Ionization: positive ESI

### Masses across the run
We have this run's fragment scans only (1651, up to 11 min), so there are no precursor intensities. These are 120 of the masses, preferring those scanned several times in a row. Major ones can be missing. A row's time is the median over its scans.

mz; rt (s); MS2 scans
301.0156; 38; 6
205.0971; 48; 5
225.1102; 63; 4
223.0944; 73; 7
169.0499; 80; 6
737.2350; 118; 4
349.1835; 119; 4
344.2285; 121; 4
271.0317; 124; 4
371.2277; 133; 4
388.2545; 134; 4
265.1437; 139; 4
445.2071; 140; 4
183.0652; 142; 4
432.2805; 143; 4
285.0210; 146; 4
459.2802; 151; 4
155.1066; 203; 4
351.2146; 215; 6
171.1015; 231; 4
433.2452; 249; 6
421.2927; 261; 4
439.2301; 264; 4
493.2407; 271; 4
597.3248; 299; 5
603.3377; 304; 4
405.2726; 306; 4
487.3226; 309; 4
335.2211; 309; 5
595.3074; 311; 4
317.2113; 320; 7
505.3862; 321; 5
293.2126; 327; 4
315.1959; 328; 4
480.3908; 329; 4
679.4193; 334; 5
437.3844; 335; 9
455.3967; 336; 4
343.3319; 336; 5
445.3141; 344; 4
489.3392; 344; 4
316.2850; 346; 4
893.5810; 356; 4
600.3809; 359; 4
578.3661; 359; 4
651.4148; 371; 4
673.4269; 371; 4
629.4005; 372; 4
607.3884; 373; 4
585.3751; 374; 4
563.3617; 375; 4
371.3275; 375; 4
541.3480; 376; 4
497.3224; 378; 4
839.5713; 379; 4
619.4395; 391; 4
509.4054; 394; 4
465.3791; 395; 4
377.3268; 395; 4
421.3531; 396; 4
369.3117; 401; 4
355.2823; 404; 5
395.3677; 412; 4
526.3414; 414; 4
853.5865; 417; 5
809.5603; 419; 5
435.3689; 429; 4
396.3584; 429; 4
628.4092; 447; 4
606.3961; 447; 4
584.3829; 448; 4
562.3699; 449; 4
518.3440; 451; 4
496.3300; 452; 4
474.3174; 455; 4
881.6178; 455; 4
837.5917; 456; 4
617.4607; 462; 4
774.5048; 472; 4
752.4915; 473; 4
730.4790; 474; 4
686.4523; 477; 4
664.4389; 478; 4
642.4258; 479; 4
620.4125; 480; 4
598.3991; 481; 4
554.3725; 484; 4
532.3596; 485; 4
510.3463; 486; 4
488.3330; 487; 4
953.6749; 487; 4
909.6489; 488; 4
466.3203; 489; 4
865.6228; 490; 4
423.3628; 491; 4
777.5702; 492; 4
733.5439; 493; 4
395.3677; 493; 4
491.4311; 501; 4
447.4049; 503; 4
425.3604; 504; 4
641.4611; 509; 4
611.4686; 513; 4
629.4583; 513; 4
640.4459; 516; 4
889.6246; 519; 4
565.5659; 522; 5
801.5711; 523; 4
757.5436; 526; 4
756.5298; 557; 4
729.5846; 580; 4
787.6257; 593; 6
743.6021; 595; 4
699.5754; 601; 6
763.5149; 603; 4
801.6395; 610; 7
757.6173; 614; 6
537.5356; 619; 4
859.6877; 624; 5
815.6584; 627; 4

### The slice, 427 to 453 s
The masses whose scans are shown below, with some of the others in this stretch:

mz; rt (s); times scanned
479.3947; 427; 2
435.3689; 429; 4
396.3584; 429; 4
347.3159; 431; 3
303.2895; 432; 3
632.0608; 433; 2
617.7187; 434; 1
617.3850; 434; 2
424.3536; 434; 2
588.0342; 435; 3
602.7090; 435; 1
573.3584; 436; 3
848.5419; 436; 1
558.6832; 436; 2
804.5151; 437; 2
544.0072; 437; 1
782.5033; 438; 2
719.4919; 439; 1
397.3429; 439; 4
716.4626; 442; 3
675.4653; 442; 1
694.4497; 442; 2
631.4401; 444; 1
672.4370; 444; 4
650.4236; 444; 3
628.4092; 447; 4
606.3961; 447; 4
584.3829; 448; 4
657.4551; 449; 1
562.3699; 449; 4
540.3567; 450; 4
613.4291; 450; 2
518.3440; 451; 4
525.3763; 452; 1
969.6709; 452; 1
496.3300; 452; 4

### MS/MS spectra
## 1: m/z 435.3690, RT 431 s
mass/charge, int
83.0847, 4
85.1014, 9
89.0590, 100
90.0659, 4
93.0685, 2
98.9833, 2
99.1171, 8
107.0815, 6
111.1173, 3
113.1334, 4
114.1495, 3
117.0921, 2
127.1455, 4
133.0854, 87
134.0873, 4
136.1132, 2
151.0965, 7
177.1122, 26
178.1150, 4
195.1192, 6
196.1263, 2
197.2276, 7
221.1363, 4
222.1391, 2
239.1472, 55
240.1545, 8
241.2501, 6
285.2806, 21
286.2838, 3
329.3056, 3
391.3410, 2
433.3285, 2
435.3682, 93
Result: Likely formula C24H50O6 ([M+H]+, ion C24H51O6+). This scan alone may not settle the call. Confidence 0.81.
Structure candidates for C24H50O6 [M+H]+, most likely first:
  0.34 CCCCCCCCCCCCCCOCCOCCOCCOCCOCCO
  0.16 CCCCCCCOCCOCCOCCOCCOCCOCCCCCCC
  0.06 CCCCCCCCOCCOCCOCCOCCOCCOCCCCCC
  0.44 none of these
Fragment ions:
  m/z 83.0847 C6H11+
  m/z 85.1014 C6H13+
  m/z 99.1171 C7H15+
  m/z 151.0965 C6H15O4+
  m/z 435.3682 precursor

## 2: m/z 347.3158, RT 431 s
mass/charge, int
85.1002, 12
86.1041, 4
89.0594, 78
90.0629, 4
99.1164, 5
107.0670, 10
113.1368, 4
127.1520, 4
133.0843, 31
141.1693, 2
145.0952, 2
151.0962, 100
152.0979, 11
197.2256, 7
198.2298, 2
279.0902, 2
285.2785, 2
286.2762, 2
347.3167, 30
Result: Likely formula C20H42O4 ([M+H]+, ion C20H43O4+). This scan alone may not settle the call. Confidence 0.85.
Structure candidates for C20H42O4 [M+H]+, most likely first:
  0.34 2-[2-(2-tetradecoxyethoxy)ethoxy]ethanol, CCCCCCCCCCCCCCOCCOCCOCCO
  0.03 2-[2-(2-tetradecan-5-yloxyethoxy)ethoxy]ethanol, CCCCCCCCCC(CCCC)OCCOCCOCCO
  0.63 none of these
Fragment ions:
  m/z 85.1002 C6H13+
  m/z 99.1164 C7H15+
  m/z 151.0962 C6H15O4+
  m/z 197.2256 C14H29+
  m/z 347.3167 precursor

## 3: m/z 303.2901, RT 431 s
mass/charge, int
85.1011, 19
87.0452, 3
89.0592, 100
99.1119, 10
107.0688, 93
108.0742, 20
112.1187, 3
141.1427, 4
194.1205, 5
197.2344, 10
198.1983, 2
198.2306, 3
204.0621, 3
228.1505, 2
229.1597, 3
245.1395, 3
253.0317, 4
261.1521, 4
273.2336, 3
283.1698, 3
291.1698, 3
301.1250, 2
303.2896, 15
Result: Best ion formula, uncertain: C18H39O3+. This scan alone may not settle the call.

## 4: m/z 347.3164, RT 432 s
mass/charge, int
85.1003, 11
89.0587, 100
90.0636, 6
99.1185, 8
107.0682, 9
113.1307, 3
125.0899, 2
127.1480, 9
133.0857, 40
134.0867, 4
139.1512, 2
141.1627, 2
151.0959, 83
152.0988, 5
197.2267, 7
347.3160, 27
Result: Likely formula C20H42O4 ([M+H]+, ion C20H43O4+). This scan alone may not settle the call. Confidence 0.78.
Structure candidates for C20H42O4 [M+H]+, most likely first:
  0.35 2-[2-(2-tetradecoxyethoxy)ethoxy]ethanol, CCCCCCCCCCCCCCOCCOCCOCCO
  0.03 1-[2-[2-(2-hexoxyethoxy)ethoxy]ethoxy]octane, CCCCCCCCOCCOCCOCCOCCCCCC
  0.62 none of these
Fragment ions:
  m/z 85.1003 C6H13+
  m/z 127.1480 C9H19+
  m/z 151.0959 C6H15O4+
  m/z 197.2267 C14H29+
  m/z 347.3160 precursor

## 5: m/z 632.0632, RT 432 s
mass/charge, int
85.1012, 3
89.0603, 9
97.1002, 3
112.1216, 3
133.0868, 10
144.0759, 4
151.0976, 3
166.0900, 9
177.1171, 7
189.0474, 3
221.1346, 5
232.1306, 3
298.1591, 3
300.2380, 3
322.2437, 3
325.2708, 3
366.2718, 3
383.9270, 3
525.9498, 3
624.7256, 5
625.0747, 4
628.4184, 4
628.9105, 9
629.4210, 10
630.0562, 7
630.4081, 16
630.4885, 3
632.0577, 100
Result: Low-mass fragments fit 151.0976 C7H11N4+, 144.0759 C5H10N3O2+, 89.0603 C4H9O2+, 85.1012 C6H13+.

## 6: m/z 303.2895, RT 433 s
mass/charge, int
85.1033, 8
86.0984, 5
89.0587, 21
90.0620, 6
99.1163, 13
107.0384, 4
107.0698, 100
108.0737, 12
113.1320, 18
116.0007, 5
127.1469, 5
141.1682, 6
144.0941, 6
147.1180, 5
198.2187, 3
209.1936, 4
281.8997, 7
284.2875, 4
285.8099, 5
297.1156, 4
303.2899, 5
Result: Best ion formula, uncertain: C18H39O3+. This scan alone may not settle the call. Confidence 0.77.
Structure candidates for C18H38O3 [M+H]+, most likely first:
  0.10 2-(2-tetradecoxyethoxy)ethanol, CCCCCCCCCCCCCCOCCOCCO
  0.06 2-methoxy-3-tetradecoxypropan-1-ol, CCCCCCCCCCCCCCOCC(CO)OC
  0.05 2-(2-tetradecan-4-yloxyethoxy)ethanol, CCCCCCCCCCC(CCC)OCCOCCO
  0.03 2-(2-tetradecan-7-yloxyethoxy)ethanol, CCCCCCCC(CCCCCC)OCCOCCO
  0.03 2-[2-(8-ethyldodecan-6-yloxy)ethoxy]ethanol, CCCCCC(CC(CC)CCCC)OCCOCCO
  0.73 none of these
Fragment ions:
  m/z 99.1163 C7H15+
  m/z 107.0698 C4H11O3+
  m/z 113.1320 C8H17+
  m/z 127.1469 C9H19+
  m/z 303.2899 precursor

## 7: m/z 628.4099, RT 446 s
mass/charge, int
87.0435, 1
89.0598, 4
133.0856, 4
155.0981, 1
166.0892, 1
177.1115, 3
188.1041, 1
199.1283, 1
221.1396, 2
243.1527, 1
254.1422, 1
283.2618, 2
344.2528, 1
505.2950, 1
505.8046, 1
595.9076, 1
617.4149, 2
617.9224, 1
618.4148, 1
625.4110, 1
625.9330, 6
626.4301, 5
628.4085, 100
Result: Best ion formula, uncertain: C30H62NO10S+. This scan alone may not settle the call.

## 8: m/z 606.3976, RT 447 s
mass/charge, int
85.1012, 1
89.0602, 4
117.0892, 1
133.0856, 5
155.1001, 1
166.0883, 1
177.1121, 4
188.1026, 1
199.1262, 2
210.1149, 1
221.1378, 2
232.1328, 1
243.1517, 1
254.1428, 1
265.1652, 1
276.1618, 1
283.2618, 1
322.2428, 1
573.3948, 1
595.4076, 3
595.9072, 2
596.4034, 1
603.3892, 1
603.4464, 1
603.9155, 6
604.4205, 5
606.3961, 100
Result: Low-mass fragments fit 89.0602 C4H9O2+, 85.1012 C6H13+.

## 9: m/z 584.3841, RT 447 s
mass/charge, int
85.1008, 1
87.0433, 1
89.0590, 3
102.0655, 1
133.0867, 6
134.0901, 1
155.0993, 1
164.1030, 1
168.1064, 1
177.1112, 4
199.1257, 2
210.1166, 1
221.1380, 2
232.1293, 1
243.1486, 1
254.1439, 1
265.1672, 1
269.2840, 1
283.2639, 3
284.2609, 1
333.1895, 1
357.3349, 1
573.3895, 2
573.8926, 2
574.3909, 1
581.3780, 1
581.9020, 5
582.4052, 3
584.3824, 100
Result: Low-mass fragments fit 102.0655 C3H8N3O+, 89.0590 C4H9O2+, 87.0433 C4H7O2+, 85.1008 C6H13+.

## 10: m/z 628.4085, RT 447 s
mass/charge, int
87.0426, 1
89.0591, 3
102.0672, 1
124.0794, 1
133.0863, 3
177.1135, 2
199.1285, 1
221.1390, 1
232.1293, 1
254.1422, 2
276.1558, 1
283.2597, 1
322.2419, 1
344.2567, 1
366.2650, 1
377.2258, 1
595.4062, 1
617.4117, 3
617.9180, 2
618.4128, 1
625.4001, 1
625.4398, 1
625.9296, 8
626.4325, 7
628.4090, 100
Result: Best ion formula, uncertain: C30H62NO10S+. This scan alone may not settle the call.

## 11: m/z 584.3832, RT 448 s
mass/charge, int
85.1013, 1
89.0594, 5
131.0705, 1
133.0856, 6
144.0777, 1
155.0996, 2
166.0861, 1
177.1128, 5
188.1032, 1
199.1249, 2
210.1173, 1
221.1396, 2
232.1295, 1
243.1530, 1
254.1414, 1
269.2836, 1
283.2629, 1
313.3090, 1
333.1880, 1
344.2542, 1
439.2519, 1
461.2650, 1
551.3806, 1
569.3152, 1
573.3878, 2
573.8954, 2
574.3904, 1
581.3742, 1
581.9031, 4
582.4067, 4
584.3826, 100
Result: Low-mass fragments fit 131.0705 C6H11O3+, 89.0594 C4H9O2+, 85.1013 C6H13+.

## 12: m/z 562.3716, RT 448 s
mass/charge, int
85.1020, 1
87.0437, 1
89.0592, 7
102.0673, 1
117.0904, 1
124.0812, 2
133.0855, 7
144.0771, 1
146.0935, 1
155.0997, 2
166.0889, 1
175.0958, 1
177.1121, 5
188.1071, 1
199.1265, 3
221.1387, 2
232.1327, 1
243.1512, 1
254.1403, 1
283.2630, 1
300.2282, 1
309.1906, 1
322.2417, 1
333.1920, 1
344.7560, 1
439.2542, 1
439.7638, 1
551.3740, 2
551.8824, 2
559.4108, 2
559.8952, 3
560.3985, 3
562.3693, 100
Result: Low-mass fragments fit 89.0592 C4H9O2+, 87.0437 C4H7O2+.

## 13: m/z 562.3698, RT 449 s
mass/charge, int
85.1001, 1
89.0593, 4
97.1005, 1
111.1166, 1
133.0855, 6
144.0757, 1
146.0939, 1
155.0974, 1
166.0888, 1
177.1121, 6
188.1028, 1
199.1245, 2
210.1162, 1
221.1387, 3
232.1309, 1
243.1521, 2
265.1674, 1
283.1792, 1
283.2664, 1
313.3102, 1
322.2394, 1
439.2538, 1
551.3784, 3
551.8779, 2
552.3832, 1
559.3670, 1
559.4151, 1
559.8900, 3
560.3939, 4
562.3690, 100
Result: Low-mass fragments fit 144.0757 C5H10N3O2+, 111.1166 C8H15+, 97.1005 C7H13+, 89.0593 C4H9O2+.

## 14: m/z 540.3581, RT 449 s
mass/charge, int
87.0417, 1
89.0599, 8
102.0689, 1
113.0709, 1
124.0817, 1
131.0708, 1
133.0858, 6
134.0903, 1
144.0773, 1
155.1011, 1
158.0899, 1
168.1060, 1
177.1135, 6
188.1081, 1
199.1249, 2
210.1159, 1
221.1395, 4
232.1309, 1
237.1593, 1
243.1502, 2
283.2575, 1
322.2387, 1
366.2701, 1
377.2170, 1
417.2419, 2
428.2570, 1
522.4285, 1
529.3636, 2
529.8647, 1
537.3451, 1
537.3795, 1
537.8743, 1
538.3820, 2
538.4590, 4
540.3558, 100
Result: Best ion formula, uncertain: C28H52NaO8+. The selected precursor is its M+1 isotope peak.

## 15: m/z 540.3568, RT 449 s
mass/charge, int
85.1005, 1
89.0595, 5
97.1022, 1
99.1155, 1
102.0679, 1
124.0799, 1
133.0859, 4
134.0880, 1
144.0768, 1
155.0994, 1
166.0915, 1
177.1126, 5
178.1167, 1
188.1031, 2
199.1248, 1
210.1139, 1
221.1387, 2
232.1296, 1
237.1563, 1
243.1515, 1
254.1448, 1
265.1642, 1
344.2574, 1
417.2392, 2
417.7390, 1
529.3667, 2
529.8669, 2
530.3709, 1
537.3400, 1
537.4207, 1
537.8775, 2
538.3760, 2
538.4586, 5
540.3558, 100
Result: Low-mass fragments fit 89.0595 C4H9O2+, 85.1005 C6H13+.

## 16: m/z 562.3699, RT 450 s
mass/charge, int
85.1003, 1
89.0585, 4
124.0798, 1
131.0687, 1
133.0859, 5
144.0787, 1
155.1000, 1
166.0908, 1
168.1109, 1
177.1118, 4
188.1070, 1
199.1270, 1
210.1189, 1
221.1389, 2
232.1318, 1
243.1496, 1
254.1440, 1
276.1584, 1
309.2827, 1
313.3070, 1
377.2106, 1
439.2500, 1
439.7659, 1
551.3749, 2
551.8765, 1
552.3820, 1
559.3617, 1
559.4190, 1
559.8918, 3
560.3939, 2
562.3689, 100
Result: Low-mass fragments fit 85.1003 C6H13+.

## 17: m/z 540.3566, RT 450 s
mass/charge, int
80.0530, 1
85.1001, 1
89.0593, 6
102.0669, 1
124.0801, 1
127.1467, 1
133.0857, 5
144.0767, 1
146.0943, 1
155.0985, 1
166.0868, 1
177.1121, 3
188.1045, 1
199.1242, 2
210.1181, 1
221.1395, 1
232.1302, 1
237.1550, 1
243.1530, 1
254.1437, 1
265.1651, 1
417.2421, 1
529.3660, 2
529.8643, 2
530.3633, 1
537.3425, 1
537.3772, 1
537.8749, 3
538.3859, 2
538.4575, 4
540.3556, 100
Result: Low-mass fragments fit 144.0767 C5H10N3O2+, 89.0593 C4H9O2+.

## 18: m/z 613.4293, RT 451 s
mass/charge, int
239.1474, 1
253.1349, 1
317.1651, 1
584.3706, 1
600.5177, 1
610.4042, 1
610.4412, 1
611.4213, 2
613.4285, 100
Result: Best ion formula, uncertain: C32H62NaO9+. This scan alone may not settle the call.

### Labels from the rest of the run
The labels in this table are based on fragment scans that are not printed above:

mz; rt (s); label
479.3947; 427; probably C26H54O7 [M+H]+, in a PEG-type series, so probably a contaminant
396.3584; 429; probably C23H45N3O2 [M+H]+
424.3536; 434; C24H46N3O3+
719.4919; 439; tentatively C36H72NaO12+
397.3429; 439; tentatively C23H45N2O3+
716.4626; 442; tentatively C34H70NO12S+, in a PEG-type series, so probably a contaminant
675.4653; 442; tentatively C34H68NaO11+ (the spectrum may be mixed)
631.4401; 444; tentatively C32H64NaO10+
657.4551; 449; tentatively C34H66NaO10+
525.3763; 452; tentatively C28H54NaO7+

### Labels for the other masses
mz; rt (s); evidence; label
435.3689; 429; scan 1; probably C24H50O6 [M+H]+, in a PEG-type series, so probably a contaminant
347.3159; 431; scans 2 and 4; probably C20H42O4 [M+H]+
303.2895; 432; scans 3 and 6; tentatively C18H39O3+
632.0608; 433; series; probably an ethoxylated polymer, one of a series with steps of C2H4O
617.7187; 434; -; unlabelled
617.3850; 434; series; probably an ethoxylated polymer, one of a series with steps of C2H4O
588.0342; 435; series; probably an ethoxylated polymer, one of a series with steps of C2H4O
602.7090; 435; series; probably an ethoxylated polymer, one of a series with steps of C2H4O
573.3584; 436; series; probably an ethoxylated polymer, one of a series with steps of C2H4O
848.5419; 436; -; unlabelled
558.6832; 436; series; probably an ethoxylated polymer, one of a series with steps of C2H4O
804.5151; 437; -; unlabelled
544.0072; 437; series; probably an ethoxylated polymer, one of a series with steps of C2H4O
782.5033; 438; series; probably an ethoxylated polymer, one of a series with steps of C2H4O
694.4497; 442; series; probably an ethoxylated polymer, one of a series with steps of C2H4O
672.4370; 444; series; probably an ethoxylated polymer, one of a series with steps of C2H4O
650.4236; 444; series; probably an ethoxylated polymer, one of a series with steps of C2H4O
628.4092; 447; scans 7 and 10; tentatively C30H62NO10S+, in a PEG-type series, so probably a contaminant
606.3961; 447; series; probably an ethoxylated polymer, one of a series with steps of C2H4O
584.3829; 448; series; probably an ethoxylated polymer, one of a series with steps of C2H4O
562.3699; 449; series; probably an ethoxylated polymer, one of a series with steps of C2H4O
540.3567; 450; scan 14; perhaps an isotope peak of C28H52NaO8+, in a PEG-type series, so probably a contaminant
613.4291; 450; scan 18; tentatively C32H62NaO9+
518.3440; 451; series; probably an ethoxylated polymer, one of a series with steps of C2H4O
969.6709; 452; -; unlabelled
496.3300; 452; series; probably an ethoxylated polymer, one of a series with steps of C2H4O